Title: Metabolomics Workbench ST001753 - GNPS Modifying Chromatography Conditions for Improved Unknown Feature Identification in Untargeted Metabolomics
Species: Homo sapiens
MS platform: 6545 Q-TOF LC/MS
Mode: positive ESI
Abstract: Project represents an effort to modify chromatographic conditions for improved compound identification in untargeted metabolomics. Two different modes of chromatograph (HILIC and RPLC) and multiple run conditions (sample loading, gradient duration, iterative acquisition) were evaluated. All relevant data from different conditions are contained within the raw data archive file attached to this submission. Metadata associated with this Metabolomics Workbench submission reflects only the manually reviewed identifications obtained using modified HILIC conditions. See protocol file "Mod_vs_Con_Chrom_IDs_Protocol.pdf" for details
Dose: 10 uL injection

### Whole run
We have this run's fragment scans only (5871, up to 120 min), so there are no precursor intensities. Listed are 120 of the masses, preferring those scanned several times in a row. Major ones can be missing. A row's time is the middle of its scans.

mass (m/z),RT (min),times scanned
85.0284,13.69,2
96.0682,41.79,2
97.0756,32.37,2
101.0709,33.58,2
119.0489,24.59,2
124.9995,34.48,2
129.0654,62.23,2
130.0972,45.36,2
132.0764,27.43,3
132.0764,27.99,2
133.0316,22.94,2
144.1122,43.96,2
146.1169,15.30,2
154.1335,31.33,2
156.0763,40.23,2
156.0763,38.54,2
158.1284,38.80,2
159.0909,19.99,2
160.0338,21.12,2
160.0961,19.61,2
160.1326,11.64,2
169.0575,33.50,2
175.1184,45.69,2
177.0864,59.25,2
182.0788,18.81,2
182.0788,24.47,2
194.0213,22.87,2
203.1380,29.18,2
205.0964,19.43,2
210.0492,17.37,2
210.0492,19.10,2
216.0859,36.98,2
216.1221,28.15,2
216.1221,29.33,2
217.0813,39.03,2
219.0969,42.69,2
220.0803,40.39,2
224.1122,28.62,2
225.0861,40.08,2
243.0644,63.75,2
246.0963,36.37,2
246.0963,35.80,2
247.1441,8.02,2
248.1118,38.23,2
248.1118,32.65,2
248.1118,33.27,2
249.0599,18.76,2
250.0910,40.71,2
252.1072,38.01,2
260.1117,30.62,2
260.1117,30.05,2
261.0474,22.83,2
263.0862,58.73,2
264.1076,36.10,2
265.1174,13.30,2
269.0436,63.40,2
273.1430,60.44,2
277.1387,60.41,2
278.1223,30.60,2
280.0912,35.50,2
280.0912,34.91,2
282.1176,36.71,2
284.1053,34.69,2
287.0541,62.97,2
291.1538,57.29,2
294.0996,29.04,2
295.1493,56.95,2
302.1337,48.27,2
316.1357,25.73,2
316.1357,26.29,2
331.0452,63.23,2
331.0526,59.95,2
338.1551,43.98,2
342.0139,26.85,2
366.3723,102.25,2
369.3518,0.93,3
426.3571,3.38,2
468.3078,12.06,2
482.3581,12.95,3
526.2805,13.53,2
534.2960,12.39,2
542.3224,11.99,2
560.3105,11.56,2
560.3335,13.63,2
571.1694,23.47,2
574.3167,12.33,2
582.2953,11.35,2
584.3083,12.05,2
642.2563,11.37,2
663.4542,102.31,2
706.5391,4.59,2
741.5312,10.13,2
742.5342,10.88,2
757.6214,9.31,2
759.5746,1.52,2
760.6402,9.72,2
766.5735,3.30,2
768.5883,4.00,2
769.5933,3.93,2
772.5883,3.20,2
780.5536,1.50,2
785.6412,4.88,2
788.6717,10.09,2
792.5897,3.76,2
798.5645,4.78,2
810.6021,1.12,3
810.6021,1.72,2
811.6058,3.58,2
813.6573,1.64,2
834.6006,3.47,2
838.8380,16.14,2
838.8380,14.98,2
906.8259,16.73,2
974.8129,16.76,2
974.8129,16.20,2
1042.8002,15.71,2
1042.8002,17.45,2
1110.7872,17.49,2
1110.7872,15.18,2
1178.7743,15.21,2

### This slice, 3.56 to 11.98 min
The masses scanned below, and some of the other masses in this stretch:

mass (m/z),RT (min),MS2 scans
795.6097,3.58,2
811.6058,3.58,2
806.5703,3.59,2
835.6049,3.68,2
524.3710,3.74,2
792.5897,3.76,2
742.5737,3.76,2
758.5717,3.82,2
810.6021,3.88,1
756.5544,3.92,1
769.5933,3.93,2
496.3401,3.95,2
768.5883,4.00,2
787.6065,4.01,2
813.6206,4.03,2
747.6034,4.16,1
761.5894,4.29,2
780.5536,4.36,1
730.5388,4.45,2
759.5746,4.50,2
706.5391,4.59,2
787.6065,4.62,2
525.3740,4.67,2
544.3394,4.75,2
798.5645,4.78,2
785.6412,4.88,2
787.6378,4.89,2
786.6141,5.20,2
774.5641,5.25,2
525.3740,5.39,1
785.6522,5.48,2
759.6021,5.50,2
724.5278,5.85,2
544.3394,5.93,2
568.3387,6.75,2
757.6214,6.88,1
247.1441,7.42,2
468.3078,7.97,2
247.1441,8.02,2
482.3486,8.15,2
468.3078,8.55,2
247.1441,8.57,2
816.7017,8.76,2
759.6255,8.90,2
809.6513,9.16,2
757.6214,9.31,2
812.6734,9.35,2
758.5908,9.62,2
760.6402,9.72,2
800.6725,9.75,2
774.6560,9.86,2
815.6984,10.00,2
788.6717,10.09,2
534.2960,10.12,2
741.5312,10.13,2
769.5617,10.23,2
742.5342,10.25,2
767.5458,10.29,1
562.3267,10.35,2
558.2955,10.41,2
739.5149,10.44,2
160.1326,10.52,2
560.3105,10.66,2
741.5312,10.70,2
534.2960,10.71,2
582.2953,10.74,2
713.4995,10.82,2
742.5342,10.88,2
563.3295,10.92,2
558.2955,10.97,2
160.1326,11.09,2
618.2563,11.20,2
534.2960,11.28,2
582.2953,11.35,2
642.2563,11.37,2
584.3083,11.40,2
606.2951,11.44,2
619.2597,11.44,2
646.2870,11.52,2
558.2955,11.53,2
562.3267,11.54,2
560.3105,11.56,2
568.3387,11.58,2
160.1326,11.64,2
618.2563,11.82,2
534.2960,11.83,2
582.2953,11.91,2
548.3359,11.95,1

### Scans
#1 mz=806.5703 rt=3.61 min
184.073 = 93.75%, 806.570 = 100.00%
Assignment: [M+H]+ of PC 38:6, C46H80NO8P.

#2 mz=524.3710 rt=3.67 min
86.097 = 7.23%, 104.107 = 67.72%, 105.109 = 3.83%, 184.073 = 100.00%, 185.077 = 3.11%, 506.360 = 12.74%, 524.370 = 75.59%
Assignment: Level 3: LPC 18:0 | C26H54NO7P | [M+H]+.

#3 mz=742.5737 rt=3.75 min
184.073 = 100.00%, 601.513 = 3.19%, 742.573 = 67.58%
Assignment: Likely formula C42H80NO7P ([M+H]+, ion C42H81NO7P+). Likely class: Glycerophospholipids.

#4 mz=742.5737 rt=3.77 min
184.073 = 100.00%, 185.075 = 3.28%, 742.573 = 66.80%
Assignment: Level 3: PC O-34:3 | C42H80NO7P | [M+H]+.

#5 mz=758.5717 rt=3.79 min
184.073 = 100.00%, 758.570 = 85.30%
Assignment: Likely formula C42H80NO8P ([M+H]+, ion C42H81NO8P+). Likely class: Glycerophospholipids.

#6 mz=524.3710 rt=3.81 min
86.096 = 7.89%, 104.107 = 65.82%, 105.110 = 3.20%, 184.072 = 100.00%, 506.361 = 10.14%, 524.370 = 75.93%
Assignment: Level 3: LPC 18:0 | C26H54NO7P | [M+H]+. The spectrum gives chain length, not branching or attachment site.

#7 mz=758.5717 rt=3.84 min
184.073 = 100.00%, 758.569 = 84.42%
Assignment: Likely formula C42H80NO8P ([M+H]+, ion C42H81NO8P+). Likely class: Glycerophospholipids.

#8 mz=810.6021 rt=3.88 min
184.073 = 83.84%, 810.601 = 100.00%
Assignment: [M+H]+ of PC 38:4, C46H84NO8P.

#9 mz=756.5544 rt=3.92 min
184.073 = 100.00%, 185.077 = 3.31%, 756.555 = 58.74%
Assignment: Likely formula C42H78NO8P ([M+H]+, ion C42H79NO8P+). Likely class: Glycerophospholipids.

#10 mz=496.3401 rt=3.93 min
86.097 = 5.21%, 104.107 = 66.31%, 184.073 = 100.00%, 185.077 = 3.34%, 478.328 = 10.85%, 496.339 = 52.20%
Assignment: Level 3: LPC 16:0 | C24H50NO7P | [M+H]+.

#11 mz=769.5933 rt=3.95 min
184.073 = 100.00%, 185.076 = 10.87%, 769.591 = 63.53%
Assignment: Likely the lipid PC O-36:4 (C44H82NO7P, [M+H]+). What was isolated is the M+1 isotope of that ion.

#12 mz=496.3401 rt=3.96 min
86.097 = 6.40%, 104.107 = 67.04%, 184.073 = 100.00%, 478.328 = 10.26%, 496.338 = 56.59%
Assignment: LPC 16:0, C24H50NO7P, [M+H]+; lysophosphatidylcholine by its class-specific fragments.

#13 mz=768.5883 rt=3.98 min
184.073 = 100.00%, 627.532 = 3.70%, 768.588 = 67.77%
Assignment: Lipid: PC O-36:4 (C44H82NO7P, [M+H]+).

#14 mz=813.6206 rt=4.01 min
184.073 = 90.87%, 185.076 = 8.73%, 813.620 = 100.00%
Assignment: [M+H]+ of PC 38:3, C46H86NO8P. What was isolated is the M+1 isotope of that ion.

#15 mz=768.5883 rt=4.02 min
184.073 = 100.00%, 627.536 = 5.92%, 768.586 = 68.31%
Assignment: Lipid: PC O-36:4 (C44H82NO7P, [M+H]+).

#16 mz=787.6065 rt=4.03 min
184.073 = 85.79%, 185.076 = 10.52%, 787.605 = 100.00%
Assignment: Composition C44H85NO8P+; not identified further. Likely class: Glycerophospholipids. What was isolated is the M+1 isotope of that ion.

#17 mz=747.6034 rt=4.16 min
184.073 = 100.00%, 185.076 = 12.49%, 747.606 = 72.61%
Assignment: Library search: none. Ranked ion formulas (unconfirmed): C41H84N2O7P+, score 0.08.

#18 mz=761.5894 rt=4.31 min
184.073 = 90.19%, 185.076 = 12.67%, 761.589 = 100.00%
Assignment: A weak lead: PC 34:1, C42H82NO8P, [M+H]+. What was isolated is the M+1 isotope of that ion.

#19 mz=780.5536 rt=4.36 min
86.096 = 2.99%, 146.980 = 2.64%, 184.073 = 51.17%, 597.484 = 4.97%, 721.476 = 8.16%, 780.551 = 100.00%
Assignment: Ion formula probably C42H80NNaO8P+. Likely class: Glycerophospholipids.

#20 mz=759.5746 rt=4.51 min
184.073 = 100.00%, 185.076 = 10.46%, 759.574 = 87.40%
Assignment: Likely the lipid PC 34:2 (C42H80NO8P, [M+H]+). What was isolated is the M+1 isotope of that ion.

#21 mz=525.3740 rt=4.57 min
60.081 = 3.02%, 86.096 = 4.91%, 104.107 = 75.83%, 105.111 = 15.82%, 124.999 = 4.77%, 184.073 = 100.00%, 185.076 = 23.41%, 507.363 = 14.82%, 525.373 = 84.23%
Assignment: Composition C26H55NO7P+; not identified further. Likely class: Glycerophospholipids. What was isolated is the M+1 isotope of that ion.

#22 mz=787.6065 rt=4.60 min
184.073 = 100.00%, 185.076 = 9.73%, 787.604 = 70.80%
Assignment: Ion formula probably C44H85NO8P+. What was isolated is the M+1 isotope of that ion.

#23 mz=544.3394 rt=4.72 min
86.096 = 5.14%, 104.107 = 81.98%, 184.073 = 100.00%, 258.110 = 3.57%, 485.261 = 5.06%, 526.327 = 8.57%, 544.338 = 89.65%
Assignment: A weak lead: LPC 20:4, C28H50NO7P, [M+H]+.

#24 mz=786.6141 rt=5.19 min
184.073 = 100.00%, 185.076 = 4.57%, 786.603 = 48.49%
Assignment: A weak lead: SM 38:4;O3, C43H81N2O7P, [M+NH4]+. A better scan would help confirm this.

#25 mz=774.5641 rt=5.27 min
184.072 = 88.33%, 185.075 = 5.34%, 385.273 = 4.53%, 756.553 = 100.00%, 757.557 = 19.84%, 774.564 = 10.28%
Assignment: Likely formula C42H80NO9P ([M+H]+, ion C42H81NO9P+). Likely class: Glycerophospholipids.

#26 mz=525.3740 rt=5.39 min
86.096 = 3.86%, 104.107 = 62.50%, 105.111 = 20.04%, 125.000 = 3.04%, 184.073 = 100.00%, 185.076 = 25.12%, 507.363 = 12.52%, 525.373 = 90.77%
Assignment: Composition C26H55NO7P+; not identified further. Likely class: Glycerophospholipids. What was isolated is the M+1 isotope of that ion.

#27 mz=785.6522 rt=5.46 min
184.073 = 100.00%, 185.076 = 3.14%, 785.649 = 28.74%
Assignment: Likely the lipid SM 40:2;O2 (C45H89N2O6P, [M+H]+).

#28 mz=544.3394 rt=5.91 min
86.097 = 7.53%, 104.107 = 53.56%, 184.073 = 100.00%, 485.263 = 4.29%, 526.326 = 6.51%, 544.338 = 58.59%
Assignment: A weak lead: LPC 20:4, C28H50NO7P, [M+H]+.

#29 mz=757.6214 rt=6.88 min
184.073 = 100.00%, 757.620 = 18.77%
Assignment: [M+H]+ of SM 38:2;O2, C43H85N2O6P (rule-based lipid annotation). Sum composition; the individual chains are not resolved.

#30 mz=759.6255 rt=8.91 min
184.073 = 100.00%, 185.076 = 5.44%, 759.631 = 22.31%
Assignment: A weak lead: SM 38:2;O2, C43H85N2O6P, [M+H]+. What was isolated is the M+2 isotope of that ion.

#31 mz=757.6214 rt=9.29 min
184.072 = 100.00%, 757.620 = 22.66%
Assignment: Likely formula C43H85N2O6P ([M+H]+, ion C43H86N2O6P+). Likely class: Sphingolipids.

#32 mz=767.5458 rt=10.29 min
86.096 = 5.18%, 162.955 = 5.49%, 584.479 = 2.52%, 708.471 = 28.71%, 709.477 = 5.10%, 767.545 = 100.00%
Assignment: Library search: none. No confident formula. Mass differences fit C3H9N to 708.471. Low-mass fragments fit 86.096 C5H12N+. Possible markers: 86.096 (leucine or isoleucine immonium).

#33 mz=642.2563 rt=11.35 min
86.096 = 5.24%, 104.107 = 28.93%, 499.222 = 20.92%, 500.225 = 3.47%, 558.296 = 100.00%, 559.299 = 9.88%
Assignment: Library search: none. No confident formula. Low-mass fragments fit 104.107 C5H14NO+, 86.096 C5H12N+. Possible markers: 104.107 (choline).

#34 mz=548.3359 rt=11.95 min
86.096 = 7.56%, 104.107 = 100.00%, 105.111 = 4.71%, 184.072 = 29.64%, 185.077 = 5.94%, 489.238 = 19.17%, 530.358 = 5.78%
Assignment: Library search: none. No confident formula. Low-mass fragments fit 104.107 C5H14NO+, 86.096 C5H12N+. Possible markers: 104.107 (choline).

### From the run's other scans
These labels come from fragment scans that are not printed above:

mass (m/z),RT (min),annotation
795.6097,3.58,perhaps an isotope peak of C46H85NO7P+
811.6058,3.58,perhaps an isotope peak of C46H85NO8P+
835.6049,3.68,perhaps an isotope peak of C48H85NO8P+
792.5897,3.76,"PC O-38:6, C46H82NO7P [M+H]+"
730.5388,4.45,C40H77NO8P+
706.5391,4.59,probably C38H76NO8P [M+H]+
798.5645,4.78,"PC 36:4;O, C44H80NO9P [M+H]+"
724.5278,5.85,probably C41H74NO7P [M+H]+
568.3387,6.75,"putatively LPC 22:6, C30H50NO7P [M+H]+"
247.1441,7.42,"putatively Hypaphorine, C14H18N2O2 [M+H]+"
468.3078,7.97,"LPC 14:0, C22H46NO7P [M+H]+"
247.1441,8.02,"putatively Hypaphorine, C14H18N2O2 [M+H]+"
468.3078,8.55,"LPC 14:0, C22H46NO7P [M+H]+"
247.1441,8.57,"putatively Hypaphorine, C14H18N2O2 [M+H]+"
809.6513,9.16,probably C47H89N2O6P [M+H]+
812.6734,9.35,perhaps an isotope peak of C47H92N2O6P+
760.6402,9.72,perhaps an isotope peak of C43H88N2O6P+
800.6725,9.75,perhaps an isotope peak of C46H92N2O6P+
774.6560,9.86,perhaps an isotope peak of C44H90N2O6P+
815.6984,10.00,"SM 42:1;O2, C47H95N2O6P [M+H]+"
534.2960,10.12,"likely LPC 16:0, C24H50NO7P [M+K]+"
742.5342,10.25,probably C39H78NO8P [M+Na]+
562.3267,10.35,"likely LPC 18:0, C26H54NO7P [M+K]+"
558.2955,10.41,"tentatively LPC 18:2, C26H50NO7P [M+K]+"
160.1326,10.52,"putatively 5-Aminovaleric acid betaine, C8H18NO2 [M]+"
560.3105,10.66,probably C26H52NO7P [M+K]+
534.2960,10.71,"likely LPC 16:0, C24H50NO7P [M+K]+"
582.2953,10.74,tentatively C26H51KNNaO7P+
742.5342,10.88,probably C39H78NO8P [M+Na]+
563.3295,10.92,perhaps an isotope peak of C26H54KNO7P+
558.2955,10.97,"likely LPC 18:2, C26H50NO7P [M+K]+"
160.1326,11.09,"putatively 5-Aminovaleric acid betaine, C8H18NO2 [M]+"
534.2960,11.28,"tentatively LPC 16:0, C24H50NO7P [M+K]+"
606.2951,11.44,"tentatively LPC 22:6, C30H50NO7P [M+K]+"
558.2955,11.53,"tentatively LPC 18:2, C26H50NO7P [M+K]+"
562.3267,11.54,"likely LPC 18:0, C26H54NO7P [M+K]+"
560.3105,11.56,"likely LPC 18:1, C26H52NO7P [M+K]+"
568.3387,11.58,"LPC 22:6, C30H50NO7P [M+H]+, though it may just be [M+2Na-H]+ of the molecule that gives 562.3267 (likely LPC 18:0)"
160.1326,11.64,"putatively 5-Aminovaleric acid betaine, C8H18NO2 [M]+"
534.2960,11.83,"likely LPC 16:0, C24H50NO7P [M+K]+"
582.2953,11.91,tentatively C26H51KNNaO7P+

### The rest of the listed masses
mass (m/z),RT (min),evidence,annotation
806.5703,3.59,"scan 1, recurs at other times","PC 38:6, C46H80NO8P [M+H]+ (perhaps background, or a peak's tail)"
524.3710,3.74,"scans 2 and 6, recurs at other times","LPC 18:0, C26H54NO7P [M+H]+ (perhaps background, or a peak's tail)"
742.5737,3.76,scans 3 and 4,"PC O-34:3, C42H80NO7P [M+H]+"
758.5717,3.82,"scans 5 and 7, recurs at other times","probably C42H80NO8P [M+H]+ (perhaps background, or a peak's tail)"
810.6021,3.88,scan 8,"PC 38:4, C46H84NO8P [M+H]+"
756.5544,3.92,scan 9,probably C42H78NO8P [M+H]+
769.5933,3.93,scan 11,perhaps an isotope peak of C44H83NO7P+
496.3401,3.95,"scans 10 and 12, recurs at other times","LPC 16:0, C24H50NO7P [M+H]+ (perhaps background, or a peak's tail)"
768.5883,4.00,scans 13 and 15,"PC O-36:4, C44H82NO7P [M+H]+"
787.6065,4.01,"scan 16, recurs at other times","perhaps an isotope peak of C44H85NO8P+ (perhaps background, or a peak's tail)"
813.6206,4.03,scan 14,perhaps an isotope peak of C46H87NO8P+
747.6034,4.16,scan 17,not assigned
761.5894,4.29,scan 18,perhaps an isotope peak of C42H83NO8P+
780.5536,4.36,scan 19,tentatively C42H80NNaO8P+
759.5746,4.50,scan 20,perhaps an isotope peak of C42H81NO8P+
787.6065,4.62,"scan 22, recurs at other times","perhaps an isotope peak of C44H85NO8P+ (perhaps background, or a peak's tail)"
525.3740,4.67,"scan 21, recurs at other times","perhaps an isotope peak of C26H55NO7P+ (perhaps background, or a peak's tail)"
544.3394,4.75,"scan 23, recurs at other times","tentatively LPC 20:4, C28H50NO7P [M+H]+ (perhaps background, or a peak's tail)"
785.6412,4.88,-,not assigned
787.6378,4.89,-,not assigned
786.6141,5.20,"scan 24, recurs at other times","tentatively SM 38:4;O3, C43H81N2O7P [M+NH4]+ (perhaps background, or a peak's tail)"
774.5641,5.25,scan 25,probably C42H80NO9P [M+H]+
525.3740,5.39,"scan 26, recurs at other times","perhaps an isotope peak of C26H55NO7P+ (perhaps background, or a peak's tail)"
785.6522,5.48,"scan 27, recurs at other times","likely SM 40:2;O2, C45H89N2O6P [M+H]+ (perhaps background, or a peak's tail)"
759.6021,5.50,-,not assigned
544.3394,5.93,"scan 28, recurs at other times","tentatively LPC 20:4, C28H50NO7P [M+H]+ (perhaps background, or a peak's tail)"
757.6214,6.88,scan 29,"SM 38:2;O2, C43H85N2O6P [M+H]+"
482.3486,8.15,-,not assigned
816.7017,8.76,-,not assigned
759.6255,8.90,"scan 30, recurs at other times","perhaps an isotope peak of C43H86N2O6P+ (perhaps background, or a peak's tail)"
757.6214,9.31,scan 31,probably C43H85N2O6P [M+H]+
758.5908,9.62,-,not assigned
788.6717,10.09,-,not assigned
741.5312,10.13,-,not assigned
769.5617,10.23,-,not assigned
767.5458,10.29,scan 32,not assigned
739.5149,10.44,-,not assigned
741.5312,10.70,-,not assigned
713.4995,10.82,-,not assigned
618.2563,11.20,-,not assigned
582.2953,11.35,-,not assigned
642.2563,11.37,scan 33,not assigned
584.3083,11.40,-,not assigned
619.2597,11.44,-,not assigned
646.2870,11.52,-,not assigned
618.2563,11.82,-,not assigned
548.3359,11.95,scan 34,not assigned